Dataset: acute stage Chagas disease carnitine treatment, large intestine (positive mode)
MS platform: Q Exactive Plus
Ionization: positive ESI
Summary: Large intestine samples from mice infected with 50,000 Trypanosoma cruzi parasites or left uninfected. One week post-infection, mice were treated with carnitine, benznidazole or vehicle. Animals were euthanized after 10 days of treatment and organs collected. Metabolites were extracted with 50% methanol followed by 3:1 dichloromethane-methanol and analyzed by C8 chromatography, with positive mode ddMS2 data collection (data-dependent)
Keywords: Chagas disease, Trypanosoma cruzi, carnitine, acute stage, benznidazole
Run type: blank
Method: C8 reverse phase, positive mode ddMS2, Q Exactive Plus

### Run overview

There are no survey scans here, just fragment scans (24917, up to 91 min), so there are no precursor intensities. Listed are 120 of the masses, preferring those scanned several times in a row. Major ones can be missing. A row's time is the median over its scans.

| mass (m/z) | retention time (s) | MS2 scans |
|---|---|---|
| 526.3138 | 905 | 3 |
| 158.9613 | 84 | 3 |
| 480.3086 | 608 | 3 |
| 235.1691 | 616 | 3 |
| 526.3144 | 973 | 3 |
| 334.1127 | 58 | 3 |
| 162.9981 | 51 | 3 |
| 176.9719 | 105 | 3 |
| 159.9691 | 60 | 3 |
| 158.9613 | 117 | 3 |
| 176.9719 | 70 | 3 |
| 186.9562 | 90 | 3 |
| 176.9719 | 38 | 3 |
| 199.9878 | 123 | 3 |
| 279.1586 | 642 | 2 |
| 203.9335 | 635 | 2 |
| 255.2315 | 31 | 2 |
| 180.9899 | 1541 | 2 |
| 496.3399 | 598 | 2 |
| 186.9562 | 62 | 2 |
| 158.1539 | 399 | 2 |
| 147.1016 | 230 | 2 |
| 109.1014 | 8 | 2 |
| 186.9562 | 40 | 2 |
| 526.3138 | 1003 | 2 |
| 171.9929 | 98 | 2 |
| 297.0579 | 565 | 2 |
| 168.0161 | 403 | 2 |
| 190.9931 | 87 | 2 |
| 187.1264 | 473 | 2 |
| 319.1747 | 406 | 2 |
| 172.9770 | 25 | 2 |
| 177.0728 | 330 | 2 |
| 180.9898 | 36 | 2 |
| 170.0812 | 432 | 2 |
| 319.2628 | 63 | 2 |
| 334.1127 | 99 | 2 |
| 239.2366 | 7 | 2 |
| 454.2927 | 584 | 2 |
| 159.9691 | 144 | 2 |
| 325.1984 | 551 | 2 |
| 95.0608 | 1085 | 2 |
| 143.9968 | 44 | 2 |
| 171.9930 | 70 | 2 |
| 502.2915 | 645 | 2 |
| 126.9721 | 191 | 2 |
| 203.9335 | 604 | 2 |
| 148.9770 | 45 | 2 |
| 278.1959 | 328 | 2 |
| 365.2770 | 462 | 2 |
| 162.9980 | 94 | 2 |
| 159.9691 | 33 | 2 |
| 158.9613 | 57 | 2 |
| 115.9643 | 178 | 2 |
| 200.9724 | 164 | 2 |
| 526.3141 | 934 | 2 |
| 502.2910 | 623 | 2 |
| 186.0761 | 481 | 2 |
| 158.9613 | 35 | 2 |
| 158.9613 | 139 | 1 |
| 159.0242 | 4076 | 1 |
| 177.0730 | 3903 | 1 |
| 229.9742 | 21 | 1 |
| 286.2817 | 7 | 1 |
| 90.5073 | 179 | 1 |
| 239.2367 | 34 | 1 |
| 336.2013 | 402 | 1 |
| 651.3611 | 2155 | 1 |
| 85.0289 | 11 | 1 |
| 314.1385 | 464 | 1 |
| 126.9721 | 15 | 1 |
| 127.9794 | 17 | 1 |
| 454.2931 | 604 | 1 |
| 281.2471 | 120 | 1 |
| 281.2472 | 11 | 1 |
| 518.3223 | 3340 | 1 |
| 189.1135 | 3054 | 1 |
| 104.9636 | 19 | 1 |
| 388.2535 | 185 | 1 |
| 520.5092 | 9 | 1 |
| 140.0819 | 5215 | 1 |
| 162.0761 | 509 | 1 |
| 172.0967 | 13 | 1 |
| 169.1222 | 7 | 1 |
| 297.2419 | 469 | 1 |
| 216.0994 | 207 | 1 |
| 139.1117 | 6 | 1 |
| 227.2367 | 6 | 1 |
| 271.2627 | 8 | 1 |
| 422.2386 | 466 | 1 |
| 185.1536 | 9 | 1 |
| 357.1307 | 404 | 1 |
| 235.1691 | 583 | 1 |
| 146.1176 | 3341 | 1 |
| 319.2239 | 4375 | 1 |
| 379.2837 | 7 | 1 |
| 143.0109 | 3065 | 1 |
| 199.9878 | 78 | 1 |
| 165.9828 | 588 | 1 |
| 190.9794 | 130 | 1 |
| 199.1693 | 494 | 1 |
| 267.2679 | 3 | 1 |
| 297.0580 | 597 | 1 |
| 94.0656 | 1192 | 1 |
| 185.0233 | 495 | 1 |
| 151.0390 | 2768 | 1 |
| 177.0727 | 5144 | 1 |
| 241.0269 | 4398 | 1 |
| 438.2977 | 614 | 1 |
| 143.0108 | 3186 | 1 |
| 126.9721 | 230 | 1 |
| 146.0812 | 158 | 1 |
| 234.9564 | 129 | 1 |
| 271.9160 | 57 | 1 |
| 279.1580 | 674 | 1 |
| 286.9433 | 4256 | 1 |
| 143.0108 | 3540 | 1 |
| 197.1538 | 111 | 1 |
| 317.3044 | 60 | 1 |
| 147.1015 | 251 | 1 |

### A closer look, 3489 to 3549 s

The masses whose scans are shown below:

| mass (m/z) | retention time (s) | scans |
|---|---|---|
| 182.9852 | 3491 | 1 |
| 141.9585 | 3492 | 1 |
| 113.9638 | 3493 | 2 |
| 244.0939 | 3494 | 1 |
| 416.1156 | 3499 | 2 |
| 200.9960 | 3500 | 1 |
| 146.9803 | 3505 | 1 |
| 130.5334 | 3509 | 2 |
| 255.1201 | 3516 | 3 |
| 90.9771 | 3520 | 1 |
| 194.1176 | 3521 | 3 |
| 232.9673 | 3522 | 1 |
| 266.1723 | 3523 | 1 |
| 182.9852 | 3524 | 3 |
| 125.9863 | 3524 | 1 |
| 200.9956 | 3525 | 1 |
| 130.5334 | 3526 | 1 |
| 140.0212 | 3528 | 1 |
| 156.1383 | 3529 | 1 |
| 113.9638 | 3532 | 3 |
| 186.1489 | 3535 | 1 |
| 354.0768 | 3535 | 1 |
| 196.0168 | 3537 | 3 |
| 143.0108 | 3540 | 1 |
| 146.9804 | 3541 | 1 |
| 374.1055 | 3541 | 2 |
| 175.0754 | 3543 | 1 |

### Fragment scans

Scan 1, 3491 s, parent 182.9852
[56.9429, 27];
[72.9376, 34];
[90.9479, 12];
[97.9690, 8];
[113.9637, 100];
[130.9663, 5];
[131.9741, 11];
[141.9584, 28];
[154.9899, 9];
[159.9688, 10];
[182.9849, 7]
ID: Likely inorganic or metal-containing ion.

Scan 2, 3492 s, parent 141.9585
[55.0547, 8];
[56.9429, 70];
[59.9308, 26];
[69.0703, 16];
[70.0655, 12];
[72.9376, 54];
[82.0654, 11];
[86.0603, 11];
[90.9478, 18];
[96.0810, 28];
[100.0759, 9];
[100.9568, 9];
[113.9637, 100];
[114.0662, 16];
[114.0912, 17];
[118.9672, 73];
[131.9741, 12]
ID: Likely inorganic or metal-containing ion.

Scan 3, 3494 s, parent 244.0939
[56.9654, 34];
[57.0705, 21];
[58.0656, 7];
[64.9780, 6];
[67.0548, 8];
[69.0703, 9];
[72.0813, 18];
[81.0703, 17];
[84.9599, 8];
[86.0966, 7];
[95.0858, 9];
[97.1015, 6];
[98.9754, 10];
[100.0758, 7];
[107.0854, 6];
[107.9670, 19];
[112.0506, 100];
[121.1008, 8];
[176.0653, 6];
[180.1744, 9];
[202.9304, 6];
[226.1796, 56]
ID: Composition C12H15NNaO3+; not identified further. This ion alone may not settle the call.

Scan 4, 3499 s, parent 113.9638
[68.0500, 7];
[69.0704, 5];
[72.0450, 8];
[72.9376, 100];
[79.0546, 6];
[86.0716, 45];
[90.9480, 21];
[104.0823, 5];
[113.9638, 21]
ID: Reads as iron adduct ion (FeC2H4NO+).

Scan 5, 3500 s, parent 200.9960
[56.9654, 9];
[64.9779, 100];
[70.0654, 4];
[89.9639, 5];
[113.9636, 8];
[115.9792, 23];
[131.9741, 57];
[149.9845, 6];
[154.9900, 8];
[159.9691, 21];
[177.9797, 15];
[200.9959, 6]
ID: Likely inorganic or metal-containing ion.

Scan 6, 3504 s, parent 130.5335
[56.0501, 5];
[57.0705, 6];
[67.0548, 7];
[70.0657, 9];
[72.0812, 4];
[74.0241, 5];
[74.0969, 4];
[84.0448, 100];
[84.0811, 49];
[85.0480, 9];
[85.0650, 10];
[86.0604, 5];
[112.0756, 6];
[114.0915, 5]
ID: No confident match or formula.

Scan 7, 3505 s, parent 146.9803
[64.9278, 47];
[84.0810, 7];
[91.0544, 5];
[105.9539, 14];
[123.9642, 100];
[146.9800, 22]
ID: Likely inorganic or metal-containing ion.

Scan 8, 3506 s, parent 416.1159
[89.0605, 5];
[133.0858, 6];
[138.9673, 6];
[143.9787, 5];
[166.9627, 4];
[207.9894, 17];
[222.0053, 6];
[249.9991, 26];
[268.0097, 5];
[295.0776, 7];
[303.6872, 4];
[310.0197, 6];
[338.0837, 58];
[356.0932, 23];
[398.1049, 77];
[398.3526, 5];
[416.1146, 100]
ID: Neutral losses: H2O to 398.1049. By mass alone: 133.0858 C6H13O3+.

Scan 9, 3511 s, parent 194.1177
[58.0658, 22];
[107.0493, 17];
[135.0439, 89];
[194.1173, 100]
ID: [M]+ of C11H16NO2; best candidate, uncertain: (4-carboxyphenyl)methyl-trimethylazanium, C[N+](C)(C)Cc1ccc(C(=O)O)cc1.
Assigned peaks:
- 58.0658 C3H8N+ (loss of C8H8O2)
- 107.0493 C7H7O+ (loss of C4H9NO)
- 135.0439 C8H7O2+ (loss of C3H9N)
- 194.1173 C11H16NO2+ (precursor)
Chance of each structure for C11H16NO2 [M]+:
- (4-carboxyphenyl)methyl-trimethylazanium, C[N+](C)(C)Cc1ccc(C(=O)O)cc1 (0.58)
- (3-carboxyphenyl)methyl-trimethylazanium, C[N+](C)(C)Cc1cccc(C(=O)O)c1 (0.06)
- other (0.36)

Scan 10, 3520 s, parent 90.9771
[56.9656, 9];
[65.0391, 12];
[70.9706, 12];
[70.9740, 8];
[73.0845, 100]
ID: Neutral losses: HF to 70.9706.

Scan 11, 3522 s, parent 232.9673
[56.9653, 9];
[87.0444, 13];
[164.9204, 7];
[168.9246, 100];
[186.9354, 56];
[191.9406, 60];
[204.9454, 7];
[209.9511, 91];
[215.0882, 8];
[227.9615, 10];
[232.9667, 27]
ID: Likely inorganic or metal-containing ion.

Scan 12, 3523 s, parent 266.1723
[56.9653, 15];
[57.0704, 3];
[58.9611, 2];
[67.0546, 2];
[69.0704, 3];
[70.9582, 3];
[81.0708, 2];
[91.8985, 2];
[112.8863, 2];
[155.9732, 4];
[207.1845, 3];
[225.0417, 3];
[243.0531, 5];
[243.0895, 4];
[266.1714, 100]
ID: Composition C13H25NNaO3+; not identified further. This ion alone may not settle the call.

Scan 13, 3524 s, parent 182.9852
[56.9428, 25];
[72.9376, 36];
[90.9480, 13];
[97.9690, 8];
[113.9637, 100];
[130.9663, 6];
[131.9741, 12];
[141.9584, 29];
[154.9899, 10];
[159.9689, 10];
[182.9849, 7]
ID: Likely inorganic or metal-containing ion.

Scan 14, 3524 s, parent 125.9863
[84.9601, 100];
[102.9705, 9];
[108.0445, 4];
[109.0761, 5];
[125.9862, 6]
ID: Reads as calcium adduct ion (CaC3H4NO2+).

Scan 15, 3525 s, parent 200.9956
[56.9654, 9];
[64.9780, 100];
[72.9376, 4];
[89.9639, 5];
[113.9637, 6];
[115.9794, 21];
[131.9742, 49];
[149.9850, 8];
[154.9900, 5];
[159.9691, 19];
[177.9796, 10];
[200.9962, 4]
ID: Likely inorganic or metal-containing ion.

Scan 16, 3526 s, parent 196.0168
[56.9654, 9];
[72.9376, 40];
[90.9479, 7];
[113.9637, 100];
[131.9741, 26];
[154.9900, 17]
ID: Likely inorganic or metal-containing ion.

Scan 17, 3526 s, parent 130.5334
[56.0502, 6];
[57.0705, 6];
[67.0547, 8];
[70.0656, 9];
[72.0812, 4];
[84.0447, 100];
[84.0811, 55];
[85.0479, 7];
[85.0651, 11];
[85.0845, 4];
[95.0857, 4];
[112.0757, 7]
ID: Unassigned.

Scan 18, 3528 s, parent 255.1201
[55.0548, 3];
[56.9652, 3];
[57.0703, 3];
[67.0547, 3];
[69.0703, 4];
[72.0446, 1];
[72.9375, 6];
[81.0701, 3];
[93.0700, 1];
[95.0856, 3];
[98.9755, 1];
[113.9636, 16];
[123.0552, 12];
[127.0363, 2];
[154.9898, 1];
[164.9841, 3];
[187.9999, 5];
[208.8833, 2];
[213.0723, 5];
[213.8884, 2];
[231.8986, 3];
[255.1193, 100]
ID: By mass alone: 123.0552 C6H7N2O+, 95.0856 C7H11+, 93.0700 C7H9+, 81.0701 C6H9+, 72.0446 C3H6NO+, 69.0703 C5H9+, 67.0547 C5H7+, 57.0703 C4H9+.

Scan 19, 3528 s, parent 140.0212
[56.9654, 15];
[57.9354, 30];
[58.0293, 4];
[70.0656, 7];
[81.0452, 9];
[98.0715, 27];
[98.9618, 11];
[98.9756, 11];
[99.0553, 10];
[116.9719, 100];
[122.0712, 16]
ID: Unknown.

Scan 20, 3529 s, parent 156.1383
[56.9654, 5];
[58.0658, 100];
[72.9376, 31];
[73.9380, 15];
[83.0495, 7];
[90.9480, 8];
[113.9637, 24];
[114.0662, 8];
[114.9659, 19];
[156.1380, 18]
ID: Likely Triacetonamine, CC1(C)CC(=O)CC(C)(C)N1 (C9H17NO, [M+H]+). Class: Piperidines.
Assigned peaks:
- 58.0658 C3H8N+ (loss of C6H10O)
- 83.0495 C5H7O+ (loss of C4H11N)
- 156.1380 C9H18NO+ (precursor)
Chance of each structure for C9H17NO [M+H]+:
- Triacetonamine, CC1(C)CC(=O)CC(C)(C)N1 (0.88)
- other (0.12)

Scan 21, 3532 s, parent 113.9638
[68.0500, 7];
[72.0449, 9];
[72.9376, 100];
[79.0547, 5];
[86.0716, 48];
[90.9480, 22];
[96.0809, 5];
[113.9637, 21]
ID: Reads as iron adduct ion (FeC2H4NO+).

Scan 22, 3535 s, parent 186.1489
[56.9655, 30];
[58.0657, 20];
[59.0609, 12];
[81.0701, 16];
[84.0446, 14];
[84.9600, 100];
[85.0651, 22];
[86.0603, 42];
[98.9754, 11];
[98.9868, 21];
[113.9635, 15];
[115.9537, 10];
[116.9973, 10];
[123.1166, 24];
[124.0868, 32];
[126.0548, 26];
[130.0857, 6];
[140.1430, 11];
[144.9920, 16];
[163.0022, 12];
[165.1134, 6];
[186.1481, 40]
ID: Tentative composition C10H20NO2+. Some main peaks are unassigned, so the spectrum may be mixed.

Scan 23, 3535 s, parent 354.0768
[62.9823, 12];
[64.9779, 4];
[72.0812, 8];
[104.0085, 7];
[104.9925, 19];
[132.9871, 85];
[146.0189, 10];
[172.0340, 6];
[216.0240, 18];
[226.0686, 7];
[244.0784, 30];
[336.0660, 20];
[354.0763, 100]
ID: Neutral losses: H2O to 336.0660. By mass alone: 72.0812 C4H10N+.

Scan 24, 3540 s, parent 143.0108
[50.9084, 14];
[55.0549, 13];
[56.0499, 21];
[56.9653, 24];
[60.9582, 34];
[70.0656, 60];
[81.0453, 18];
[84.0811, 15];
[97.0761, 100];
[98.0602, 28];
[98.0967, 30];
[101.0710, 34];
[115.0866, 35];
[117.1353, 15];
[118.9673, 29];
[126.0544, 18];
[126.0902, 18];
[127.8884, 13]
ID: No confident match or formula.

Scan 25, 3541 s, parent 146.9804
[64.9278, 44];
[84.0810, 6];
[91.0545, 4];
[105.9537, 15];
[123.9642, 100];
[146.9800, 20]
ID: Likely inorganic or metal-containing ion.

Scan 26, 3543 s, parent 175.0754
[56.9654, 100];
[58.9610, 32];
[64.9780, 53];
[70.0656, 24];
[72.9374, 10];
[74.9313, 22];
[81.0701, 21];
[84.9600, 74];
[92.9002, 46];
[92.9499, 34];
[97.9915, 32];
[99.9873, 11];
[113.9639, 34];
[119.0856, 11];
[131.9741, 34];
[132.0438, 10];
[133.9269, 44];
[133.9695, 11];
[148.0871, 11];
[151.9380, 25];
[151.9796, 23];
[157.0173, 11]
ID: By mass alone: 119.0856 C9H11+, 81.0701 C6H9+, 70.0656 C4H8N+. Possible markers: 70.0656 (proline immonium).

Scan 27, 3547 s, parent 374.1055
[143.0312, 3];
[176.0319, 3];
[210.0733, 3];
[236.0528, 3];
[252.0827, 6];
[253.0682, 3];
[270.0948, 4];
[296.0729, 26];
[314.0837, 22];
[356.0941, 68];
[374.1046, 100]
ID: Ion C13H21NNaO10+, likely [M+Na]+ of C13H21NO10; structure open.

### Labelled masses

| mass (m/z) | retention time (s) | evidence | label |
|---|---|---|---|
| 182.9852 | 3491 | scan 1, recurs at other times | probably an inorganic or metal-containing ion (perhaps background, or a peak's tail) |
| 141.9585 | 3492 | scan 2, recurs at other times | probably an inorganic or metal-containing ion (perhaps background, or a peak's tail) |
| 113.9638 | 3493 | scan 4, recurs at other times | probably an iron adduct ion (perhaps background, or a peak's tail) |
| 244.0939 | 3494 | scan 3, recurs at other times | probably C12H15NNaO3+ (perhaps background, or a peak's tail) |
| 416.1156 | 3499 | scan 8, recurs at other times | unassigned (perhaps background, or a peak's tail) |
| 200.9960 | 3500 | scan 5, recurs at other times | probably an inorganic or metal-containing ion (perhaps background, or a peak's tail) |
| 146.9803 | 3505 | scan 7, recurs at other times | probably an inorganic or metal-containing ion (perhaps background, or a peak's tail) |
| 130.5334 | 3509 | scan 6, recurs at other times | unassigned (perhaps background, or a peak's tail) |
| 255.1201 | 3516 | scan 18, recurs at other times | unassigned (perhaps background, or a peak's tail) |
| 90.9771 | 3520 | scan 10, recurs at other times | unassigned (perhaps background, or a peak's tail) |
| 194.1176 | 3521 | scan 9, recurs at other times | tentatively (4-carboxyphenyl)methyl-trimethylazanium, C11H16NO2 [M]+, usually a lab contaminant (perhaps background, or a peak's tail) |
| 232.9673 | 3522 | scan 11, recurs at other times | probably an inorganic or metal-containing ion (perhaps background, or a peak's tail) |
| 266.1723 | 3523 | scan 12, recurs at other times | probably C13H25NNaO3+ (perhaps background, or a peak's tail) |
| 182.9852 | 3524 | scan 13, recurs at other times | probably an inorganic or metal-containing ion (perhaps background, or a peak's tail) |
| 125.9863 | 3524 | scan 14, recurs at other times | probably a calcium adduct ion (perhaps background, or a peak's tail) |
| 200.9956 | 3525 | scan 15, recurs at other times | probably an inorganic or metal-containing ion (perhaps background, or a peak's tail) |
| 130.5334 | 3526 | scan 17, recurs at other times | unassigned (perhaps background, or a peak's tail) |
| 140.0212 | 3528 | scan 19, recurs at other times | unassigned (perhaps background, or a peak's tail) |
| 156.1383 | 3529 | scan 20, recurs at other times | likely Triacetonamine, C9H17NO [M+H]+, usually a lab contaminant (perhaps background, or a peak's tail) |
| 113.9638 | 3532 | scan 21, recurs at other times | probably an iron adduct ion (perhaps background, or a peak's tail) |
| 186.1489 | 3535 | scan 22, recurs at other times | tentatively C10H20NO2+ (the spectrum may be mixed) (perhaps background, or a peak's tail) |
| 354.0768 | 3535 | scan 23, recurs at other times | unassigned (perhaps background, or a peak's tail) |
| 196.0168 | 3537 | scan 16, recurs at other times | probably an inorganic or metal-containing ion (perhaps background, or a peak's tail) |
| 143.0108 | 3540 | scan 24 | unassigned |
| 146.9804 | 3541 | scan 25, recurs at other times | probably an inorganic or metal-containing ion (perhaps background, or a peak's tail) |
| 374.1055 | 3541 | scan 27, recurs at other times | probably C13H21NO10 [M+Na]+ (perhaps background, or a peak's tail) |
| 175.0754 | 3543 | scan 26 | unassigned |